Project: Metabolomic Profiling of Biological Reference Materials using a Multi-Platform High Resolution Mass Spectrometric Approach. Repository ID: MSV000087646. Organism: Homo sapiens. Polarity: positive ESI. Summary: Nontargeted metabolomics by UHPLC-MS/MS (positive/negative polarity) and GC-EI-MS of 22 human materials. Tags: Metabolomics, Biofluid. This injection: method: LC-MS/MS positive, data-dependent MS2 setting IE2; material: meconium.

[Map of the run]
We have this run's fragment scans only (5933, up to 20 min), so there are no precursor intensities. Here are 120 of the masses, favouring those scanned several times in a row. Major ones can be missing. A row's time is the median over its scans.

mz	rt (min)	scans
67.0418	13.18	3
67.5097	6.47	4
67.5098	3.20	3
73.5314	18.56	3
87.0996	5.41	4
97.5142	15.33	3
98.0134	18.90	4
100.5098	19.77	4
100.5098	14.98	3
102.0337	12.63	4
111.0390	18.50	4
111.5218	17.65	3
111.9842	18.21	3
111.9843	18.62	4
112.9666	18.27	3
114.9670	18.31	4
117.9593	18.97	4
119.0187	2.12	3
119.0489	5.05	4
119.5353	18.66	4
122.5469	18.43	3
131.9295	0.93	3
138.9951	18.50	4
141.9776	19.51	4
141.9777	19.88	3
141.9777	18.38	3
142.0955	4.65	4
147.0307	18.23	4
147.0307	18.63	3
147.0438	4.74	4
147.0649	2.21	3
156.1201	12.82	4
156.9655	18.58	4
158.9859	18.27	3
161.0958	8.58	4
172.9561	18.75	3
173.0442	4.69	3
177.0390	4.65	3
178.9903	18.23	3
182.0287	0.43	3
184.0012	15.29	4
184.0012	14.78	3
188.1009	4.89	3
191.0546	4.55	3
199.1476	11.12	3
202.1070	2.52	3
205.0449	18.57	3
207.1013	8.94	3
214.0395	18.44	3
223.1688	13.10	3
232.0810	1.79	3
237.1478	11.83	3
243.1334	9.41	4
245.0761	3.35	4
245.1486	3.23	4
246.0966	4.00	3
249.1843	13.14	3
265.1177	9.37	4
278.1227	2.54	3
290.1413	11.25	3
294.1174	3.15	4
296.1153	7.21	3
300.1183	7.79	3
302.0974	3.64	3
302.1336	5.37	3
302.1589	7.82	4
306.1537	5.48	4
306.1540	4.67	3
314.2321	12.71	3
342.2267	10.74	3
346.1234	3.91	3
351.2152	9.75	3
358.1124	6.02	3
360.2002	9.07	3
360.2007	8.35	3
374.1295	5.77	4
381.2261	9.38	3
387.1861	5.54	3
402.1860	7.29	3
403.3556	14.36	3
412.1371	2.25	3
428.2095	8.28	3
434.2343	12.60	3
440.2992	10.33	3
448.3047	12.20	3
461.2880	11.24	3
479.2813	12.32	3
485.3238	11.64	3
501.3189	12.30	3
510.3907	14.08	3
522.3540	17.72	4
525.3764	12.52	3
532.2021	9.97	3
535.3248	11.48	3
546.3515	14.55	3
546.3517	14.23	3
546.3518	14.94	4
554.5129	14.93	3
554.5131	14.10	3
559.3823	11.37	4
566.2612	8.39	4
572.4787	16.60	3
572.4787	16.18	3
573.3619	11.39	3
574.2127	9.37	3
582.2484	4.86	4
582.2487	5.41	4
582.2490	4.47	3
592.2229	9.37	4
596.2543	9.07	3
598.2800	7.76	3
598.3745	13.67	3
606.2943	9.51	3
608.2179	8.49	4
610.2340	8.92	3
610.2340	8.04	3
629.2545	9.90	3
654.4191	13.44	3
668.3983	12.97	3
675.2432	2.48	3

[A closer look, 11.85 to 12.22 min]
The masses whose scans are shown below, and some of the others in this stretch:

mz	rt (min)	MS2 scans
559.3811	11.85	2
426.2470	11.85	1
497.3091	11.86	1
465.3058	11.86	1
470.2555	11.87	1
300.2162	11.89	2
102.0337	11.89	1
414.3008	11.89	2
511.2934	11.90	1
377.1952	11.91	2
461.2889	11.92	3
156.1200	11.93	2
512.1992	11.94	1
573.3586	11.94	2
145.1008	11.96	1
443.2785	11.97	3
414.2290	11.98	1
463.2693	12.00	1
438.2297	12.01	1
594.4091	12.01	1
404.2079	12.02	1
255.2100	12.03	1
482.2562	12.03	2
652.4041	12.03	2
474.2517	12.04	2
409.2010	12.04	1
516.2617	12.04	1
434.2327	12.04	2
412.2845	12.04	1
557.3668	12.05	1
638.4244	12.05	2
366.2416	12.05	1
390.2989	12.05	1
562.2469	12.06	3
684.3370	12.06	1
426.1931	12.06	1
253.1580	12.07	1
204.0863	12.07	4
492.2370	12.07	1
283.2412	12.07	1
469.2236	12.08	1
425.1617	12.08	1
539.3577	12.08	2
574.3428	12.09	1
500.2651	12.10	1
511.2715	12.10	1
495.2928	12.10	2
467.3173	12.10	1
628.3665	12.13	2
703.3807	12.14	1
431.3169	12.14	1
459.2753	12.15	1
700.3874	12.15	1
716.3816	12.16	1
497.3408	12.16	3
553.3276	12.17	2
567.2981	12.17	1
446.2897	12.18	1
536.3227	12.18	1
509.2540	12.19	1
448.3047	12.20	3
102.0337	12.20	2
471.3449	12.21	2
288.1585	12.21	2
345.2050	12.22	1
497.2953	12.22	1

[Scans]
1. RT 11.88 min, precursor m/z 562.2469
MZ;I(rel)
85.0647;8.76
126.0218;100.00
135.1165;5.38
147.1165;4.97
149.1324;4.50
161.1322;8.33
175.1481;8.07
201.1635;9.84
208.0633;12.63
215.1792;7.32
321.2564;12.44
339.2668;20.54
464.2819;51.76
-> Fragment formulas: 464.2819 C26H42NO4S+, 339.2668 C24H35O+, 208.0633 C7H14NO4S+, 126.0218 C2H8NO3S+. The ion is best explained as C26H44NO8S2+.

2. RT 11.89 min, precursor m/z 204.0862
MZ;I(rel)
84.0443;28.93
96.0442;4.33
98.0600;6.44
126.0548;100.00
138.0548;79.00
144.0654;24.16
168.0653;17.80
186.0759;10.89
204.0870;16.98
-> Assigned product ions: 138.0548 C7H8NO2+, 126.0548 C6H8NO2+. Composition C8H14NO5+; not identified further. Estimated probability 1.00. Class: Organooxygen compounds.

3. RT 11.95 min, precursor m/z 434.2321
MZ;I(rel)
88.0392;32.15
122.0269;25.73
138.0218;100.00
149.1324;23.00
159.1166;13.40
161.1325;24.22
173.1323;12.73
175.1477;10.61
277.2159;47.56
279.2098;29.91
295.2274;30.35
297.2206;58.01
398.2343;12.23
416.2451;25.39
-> Low-mass fragments fit 173.1323 C13H17+, 161.1325 C12H17+, 159.1166 C12H15+, 149.1324 C11H17+, 88.0392 C3H6NO2+.

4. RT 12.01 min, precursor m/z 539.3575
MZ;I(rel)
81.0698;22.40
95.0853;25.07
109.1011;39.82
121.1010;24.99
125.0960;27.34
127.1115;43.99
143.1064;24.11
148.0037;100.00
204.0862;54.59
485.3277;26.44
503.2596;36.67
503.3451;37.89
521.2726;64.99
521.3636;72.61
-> Losses from the precursor: 3 H2O to 485.3277. Ion formula probably C30H51O8+. This ion alone may not settle the call. Estimated probability 0.79.

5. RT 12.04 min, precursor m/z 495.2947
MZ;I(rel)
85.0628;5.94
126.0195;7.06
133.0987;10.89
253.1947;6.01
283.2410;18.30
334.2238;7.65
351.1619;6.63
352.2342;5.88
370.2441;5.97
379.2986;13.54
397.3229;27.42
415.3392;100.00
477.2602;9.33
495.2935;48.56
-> Losses from the precursor: SO3 to 415.3392. Ion formula probably C27H44NO5S+. What was isolated is the M+1 isotope of that ion.

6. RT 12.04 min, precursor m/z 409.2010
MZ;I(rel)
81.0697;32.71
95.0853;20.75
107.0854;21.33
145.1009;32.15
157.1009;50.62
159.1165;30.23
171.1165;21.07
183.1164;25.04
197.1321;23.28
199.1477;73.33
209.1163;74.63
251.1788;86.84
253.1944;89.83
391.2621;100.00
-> Low-mass fragments fit 159.1165 C12H15+, 157.1009 C12H13+, 145.1009 C11H13+, 107.0854 C8H11+, 81.0697 C6H9+.

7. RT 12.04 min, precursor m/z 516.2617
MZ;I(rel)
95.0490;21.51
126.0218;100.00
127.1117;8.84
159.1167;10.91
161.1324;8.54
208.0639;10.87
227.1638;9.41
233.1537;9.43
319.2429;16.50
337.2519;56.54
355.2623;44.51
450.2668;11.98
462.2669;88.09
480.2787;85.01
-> Low-mass fragments fit 161.1324 C12H17+, 159.1167 C12H15+, 127.1117 C8H15O+, 95.0490 C6H7O+.

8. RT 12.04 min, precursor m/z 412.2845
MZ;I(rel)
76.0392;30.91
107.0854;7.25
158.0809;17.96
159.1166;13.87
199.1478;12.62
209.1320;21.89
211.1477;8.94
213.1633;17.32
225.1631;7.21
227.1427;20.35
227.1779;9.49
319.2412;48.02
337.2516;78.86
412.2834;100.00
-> Fragments: 337.2516 C24H33O+, 319.2412 C24H31+, 209.1320 C16H17+, 76.0392 C2H6NO2+. Ion C26H38NO3+, likely [M+H-2H2O]+ of C26H41NO5; structure open. Estimated probability 0.90. Class: Steroids and steroid derivatives.

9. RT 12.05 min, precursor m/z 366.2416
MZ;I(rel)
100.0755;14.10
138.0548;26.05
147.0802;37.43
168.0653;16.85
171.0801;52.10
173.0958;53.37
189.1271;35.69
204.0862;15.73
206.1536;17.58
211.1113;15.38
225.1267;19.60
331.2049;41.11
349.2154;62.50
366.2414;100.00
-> Fragment formulas: 349.2154 C24H29O2+, 331.2049 C24H27O+, 173.0958 C12H13O+, 171.0801 C12H11O+. Composition C24H32NO2+; not identified further. Estimated probability 0.96.

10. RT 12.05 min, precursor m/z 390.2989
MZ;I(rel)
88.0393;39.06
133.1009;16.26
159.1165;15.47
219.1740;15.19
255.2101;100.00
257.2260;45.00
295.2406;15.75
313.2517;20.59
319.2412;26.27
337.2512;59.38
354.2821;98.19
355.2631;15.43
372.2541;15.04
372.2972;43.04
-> Losses from the precursor: H2O + NH3 to 355.2631. Peaks explained: 337.2512 C24H33O+, 319.2412 C24H31+, 313.2517 C22H33O+, 257.2260 C19H29+, 255.2101 C19H27+, 88.0393 C3H6NO2+. Ion formula probably C24H40NO3+. Estimated probability 0.70. Class: Steroids and steroid derivatives.
Structure candidates for C24H41NO4 [M+H-H2O]+, most likely first:
10% CC(CCC(N)=O)C1CCC2C3C(O)CC4CC(O)CCC4(C)C3CC(O)C12C
90% something else

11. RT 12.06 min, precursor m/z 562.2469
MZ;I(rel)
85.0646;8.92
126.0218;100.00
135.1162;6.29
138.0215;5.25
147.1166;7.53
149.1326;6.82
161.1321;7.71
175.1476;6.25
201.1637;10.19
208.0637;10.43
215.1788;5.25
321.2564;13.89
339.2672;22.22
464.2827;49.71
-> Assigned ions: 464.2827 C26H42NO4S+, 339.2672 C24H35O+, 126.0218 C2H8NO3S+. Precursor ion composition C26H44NO8S2+; no structure assigned.

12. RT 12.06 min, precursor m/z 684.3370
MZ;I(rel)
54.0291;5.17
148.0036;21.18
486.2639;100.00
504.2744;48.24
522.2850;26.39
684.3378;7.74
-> Peaks explained: 522.2850 C26H45NNaO6S+, 504.2744 C26H43NNaO5S+, 486.2639 C26H41NNaO4S+. Ion C32H55NNaO11S+, likely [M+Na]+ of C32H55NO11S; structure open. Estimated probability 0.96. Class: Steroids and steroid derivatives.
Structure candidates for C32H55NO11S [M+Na]+, most likely first:
13% CC(CCC(=O)NCCS(=O)(=O)O)C1CCC2C3CCC4CC(OC5OC(CO)C(O)C(O)C5O)CCC4(C)C3CC(O)C12C (in silico)
4% CC(CCC(=O)NCCS(=O)(=O)O)C1CCC2C3C(O)CC4CC(OC5OC(CO)C(O)C(O)C5O)CCC4(C)C3CCC12C (in silico)
83% something else

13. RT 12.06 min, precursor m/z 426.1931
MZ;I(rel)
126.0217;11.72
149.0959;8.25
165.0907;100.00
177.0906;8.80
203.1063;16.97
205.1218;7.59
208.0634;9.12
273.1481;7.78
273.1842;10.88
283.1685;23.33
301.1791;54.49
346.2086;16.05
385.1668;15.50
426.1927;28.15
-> Fragments: 301.1791 C19H25O3+, 283.1685 C19H23O2+, 165.0907 C10H13O2+. Ion C21H32NO6S+, likely [M+H]+ of C21H31NO6S; structure open. Estimated probability 0.80.

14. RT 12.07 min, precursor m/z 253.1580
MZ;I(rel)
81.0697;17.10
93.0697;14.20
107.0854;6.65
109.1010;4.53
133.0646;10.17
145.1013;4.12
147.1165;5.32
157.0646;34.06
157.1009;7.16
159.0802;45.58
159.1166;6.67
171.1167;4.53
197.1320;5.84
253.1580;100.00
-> Fragment formulas: 159.0802 C11H11O+, 157.1009 C12H13+, 157.0646 C11H9O+, 133.0646 C9H9O+, 93.0697 C7H9+, 81.0697 C6H9+. Composition C18H21O+; not identified further. Estimated probability 1.00.

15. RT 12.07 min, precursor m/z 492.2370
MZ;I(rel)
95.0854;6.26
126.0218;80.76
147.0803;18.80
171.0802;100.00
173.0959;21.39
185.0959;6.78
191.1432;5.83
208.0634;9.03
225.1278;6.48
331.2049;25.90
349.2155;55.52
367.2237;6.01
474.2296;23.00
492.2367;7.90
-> Low-mass fragments fit 95.0854 C7H11+. Formula candidates: C21H38N3O8S+ 0.30.

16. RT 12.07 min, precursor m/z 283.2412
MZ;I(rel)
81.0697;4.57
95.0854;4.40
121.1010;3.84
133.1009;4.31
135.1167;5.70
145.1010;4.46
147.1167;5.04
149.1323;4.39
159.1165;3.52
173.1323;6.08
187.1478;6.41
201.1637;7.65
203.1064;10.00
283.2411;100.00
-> Peaks explained: 201.1637 C15H21+, 187.1478 C14H19+, 173.1323 C13H17+, 135.1167 C10H15+. Composition C21H31+; not identified further. Estimated probability 1.00.

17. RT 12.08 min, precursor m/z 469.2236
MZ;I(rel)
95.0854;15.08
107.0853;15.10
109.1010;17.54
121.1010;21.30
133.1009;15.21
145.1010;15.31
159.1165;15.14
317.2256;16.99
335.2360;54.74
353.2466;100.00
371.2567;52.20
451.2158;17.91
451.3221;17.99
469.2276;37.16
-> Fragment formulas: 451.2158 C24H35O6S+, 371.2567 C24H35O3+, 145.1010 C11H13+, 133.1009 C10H13+, 121.1010 C9H13+, 109.1010 C8H13+. Ion formula probably C24H37O7S+. Estimated probability 0.61.

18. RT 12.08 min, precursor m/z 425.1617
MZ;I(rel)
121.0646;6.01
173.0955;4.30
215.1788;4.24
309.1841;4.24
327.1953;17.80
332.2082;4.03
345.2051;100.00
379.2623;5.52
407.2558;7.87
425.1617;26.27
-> Losses from the precursor: SO3 to 345.2051. Low-mass fragments fit 121.0646 C8H9O+.

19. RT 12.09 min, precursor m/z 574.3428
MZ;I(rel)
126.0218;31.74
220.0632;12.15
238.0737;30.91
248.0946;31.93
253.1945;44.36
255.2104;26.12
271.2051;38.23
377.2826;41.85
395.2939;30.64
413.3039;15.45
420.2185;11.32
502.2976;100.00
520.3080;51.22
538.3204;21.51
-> Peaks explained: 520.3080 C29H46NO5S+, 502.2976 C29H44NO4S+. [M+H]+ of C29H51NO8S; probably CC(CCC(O)C(C)C(=O)NCCS(=O)(=O)O)C1CCC2C3C(O)CC4CC(O)CCC4(C)C3CC(O)C12C or a near isomer. Estimated probability 0.84. Class: Steroids and steroid derivatives.

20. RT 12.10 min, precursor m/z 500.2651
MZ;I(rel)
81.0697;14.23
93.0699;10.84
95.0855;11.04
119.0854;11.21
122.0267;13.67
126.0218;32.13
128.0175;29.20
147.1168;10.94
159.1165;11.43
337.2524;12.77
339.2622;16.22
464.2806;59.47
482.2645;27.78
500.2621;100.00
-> Low-mass fragments fit 159.1165 C12H15+, 147.1168 C11H15+, 119.0854 C9H11+, 95.0855 C7H11+, 81.0697 C6H9+.

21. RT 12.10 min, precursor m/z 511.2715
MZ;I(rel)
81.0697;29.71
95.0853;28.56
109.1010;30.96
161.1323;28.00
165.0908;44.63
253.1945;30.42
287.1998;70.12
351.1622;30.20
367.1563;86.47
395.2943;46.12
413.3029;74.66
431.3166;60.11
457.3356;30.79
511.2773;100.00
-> Losses from the precursor: SO3 to 431.3166. Low-mass fragments fit 161.1323 C12H17+, 109.1010 C8H13+, 95.0853 C7H11+, 81.0697 C6H9+.

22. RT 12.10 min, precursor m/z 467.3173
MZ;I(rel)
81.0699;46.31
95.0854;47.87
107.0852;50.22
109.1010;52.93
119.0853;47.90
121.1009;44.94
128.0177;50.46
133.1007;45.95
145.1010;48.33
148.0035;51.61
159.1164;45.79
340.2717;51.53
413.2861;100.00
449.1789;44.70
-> Losses from the precursor: 3 H2O to 413.2861. Fragments: 413.2861 C27H41OS+, 109.1010 C8H13+. Ion formula probably C27H47O4S+. Estimated probability 0.81. Class: Steroids and steroid derivatives.
Structure candidates for C27H46O4S [M+H]+, most likely first:
26% cholesterol sulfate, CC(C)CCCC(C)C1CCC2C3CC=C4CC(OS(=O)(=O)O)CCC4(C)C3CCC12C
74% something else

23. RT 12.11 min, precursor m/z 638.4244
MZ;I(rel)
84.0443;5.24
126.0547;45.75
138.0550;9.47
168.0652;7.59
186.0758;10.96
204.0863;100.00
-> Assigned ions: 204.0863 C8H14NO5+, 186.0758 C8H12NO4+, 138.0550 C7H8NO2+, 126.0547 C6H8NO2+. Composition C35H60NO9+; not identified further. Estimated probability 0.95.

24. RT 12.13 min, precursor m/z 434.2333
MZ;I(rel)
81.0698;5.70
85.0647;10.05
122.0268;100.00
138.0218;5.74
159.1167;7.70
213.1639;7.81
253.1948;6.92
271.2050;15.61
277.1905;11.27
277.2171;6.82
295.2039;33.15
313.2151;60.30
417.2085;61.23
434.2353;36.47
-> Low-mass fragments fit 159.1167 C12H15+, 85.0647 C5H9O+, 81.0698 C6H9+.

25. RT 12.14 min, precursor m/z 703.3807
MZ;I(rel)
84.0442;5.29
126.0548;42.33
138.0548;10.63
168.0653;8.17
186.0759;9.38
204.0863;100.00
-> [M+H]+ of C34H58N2O11S; a weak lead is CC(=O)NC1C(OC2CCC3(C)C(C2)CC(O)C2C3CCC3(C)C(C(C)CCC(=O)NCCS(=O)(=O)O)CCC23)OC(CO)C(O)C1O or something close to it. Estimated probability 0.52.
Structure candidates for C34H58N2O11S [M+H]+, most likely first:
36% CC(=O)NC1C(OC2CCC3(C)C(C2)CC(O)C2C3CCC3(C)C(C(C)CCC(=O)NCCS(=O)(=O)O)CCC23)OC(CO)C(O)C1O
10% CC(=O)NC1C(OC2CCC3(C)C(CCC4C3CC(O)C3(C)C(C(C)CCC(=O)NCCS(=O)(=O)O)CCC43)C2)OC(CO)C(O)C1O
5% CC(=O)NC1C(OC2CC3CC(O)CCC3(C)C3CCC4(C)C(C(C)CCC(=O)NCCS(=O)(=O)O)CCC4C23)OC(CO)C(O)C1O (in silico)
49% something else

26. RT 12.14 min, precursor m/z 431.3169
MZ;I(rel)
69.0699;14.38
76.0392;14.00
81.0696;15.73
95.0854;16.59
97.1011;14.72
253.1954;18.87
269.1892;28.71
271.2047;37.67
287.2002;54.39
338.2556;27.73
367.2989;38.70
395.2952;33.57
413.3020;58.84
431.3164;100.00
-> Losses from the precursor: 2 H2O to 395.2952. Assigned ions: 395.2952 C27H39O2+, 367.2989 C26H39O+, 287.2002 C19H27O2+, 271.2047 C19H27O+. Composition C27H43O4+; not identified further. Estimated probability 1.00.

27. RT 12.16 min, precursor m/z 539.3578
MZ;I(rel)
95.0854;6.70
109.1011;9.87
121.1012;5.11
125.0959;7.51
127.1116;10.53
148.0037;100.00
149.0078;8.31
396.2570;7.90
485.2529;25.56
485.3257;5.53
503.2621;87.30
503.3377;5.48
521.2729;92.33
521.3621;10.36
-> Low-mass fragments fit 127.1116 C8H15O+, 125.0959 C8H13O+, 121.1012 C9H13+, 109.1011 C8H13+, 95.0854 C7H11+.

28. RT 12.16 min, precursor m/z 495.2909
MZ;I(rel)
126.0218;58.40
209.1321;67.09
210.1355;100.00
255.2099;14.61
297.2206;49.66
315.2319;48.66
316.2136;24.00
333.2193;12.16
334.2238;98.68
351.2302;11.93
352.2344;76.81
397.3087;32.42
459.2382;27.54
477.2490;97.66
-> Unknown.

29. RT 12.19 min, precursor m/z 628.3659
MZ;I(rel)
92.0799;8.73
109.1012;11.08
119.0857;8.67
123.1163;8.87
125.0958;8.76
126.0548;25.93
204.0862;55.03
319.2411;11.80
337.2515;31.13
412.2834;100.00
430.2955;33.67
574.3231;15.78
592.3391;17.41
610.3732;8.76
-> Ion C32H54NO11+, likely [M+H]+ of C32H53NO11; structure open. This scan alone may not settle the call. Estimated probability 0.82.

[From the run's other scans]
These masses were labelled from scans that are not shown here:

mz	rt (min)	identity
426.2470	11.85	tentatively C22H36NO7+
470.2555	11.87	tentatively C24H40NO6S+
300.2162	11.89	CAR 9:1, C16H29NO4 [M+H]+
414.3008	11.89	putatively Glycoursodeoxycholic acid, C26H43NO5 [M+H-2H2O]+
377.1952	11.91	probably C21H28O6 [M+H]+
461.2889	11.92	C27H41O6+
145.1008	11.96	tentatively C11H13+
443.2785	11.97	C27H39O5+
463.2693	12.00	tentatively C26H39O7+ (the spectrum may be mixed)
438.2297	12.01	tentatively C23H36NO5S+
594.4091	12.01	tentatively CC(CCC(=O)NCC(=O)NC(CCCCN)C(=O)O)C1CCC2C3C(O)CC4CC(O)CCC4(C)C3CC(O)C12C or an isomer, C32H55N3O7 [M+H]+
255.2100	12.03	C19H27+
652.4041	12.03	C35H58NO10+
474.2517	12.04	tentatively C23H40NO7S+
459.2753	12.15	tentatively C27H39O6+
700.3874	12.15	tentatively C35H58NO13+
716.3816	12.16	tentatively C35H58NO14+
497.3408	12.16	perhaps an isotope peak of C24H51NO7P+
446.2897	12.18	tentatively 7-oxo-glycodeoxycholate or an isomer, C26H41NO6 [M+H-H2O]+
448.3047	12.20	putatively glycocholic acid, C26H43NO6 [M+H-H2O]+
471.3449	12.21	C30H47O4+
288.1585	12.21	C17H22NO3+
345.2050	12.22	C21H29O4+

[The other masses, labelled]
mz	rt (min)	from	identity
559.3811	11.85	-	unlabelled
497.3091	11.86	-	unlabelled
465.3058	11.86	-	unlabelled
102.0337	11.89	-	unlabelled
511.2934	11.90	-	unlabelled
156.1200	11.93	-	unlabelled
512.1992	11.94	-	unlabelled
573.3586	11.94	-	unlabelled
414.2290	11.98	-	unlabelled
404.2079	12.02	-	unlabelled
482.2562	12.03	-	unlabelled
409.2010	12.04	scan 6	unlabelled
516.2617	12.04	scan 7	unlabelled
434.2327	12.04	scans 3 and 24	unlabelled
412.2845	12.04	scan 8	probably C26H41NO5 [M+H-2H2O]+
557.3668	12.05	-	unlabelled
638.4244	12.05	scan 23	C35H60NO9+
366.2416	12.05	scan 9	C24H32NO2+
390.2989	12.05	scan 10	tentatively C24H40NO3+
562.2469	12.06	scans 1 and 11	C26H44NO8S2+
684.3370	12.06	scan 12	probably C32H55NO11S [M+Na]+
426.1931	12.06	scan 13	probably C21H31NO6S [M+H]+
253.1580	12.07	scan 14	C18H21O+
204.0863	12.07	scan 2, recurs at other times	C8H14NO5+ (perhaps background, or a peak's tail)
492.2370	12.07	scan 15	unlabelled
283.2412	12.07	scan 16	C21H31+
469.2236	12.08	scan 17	tentatively C24H37O7S+
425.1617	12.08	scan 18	unlabelled
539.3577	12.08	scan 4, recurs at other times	tentatively C30H51O8+ (perhaps background, or a peak's tail)
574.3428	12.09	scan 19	likely CC(CCC(O)C(C)C(=O)NCCS(=O)(=O)O)C1CCC2C3C(O)CC4CC(O)CCC4(C)C3CC(O)C12C or an isomer, C29H51NO8S [M+H]+
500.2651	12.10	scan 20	unlabelled
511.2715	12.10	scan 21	unlabelled
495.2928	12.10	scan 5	perhaps an isotope peak of C27H44NO5S+
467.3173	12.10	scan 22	tentatively C27H47O4S+
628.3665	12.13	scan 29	probably C32H53NO11 [M+H]+
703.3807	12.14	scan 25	tentatively CC(=O)NC1C(OC2CCC3(C)C(C2)CC(O)C2C3CCC3(C)C(C(C)CCC(=O)NCCS(=O)(=O)O)CCC23)OC(CO)C(O)C1O or an isomer, C34H58N2O11S [M+H]+
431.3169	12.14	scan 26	C27H43O4+
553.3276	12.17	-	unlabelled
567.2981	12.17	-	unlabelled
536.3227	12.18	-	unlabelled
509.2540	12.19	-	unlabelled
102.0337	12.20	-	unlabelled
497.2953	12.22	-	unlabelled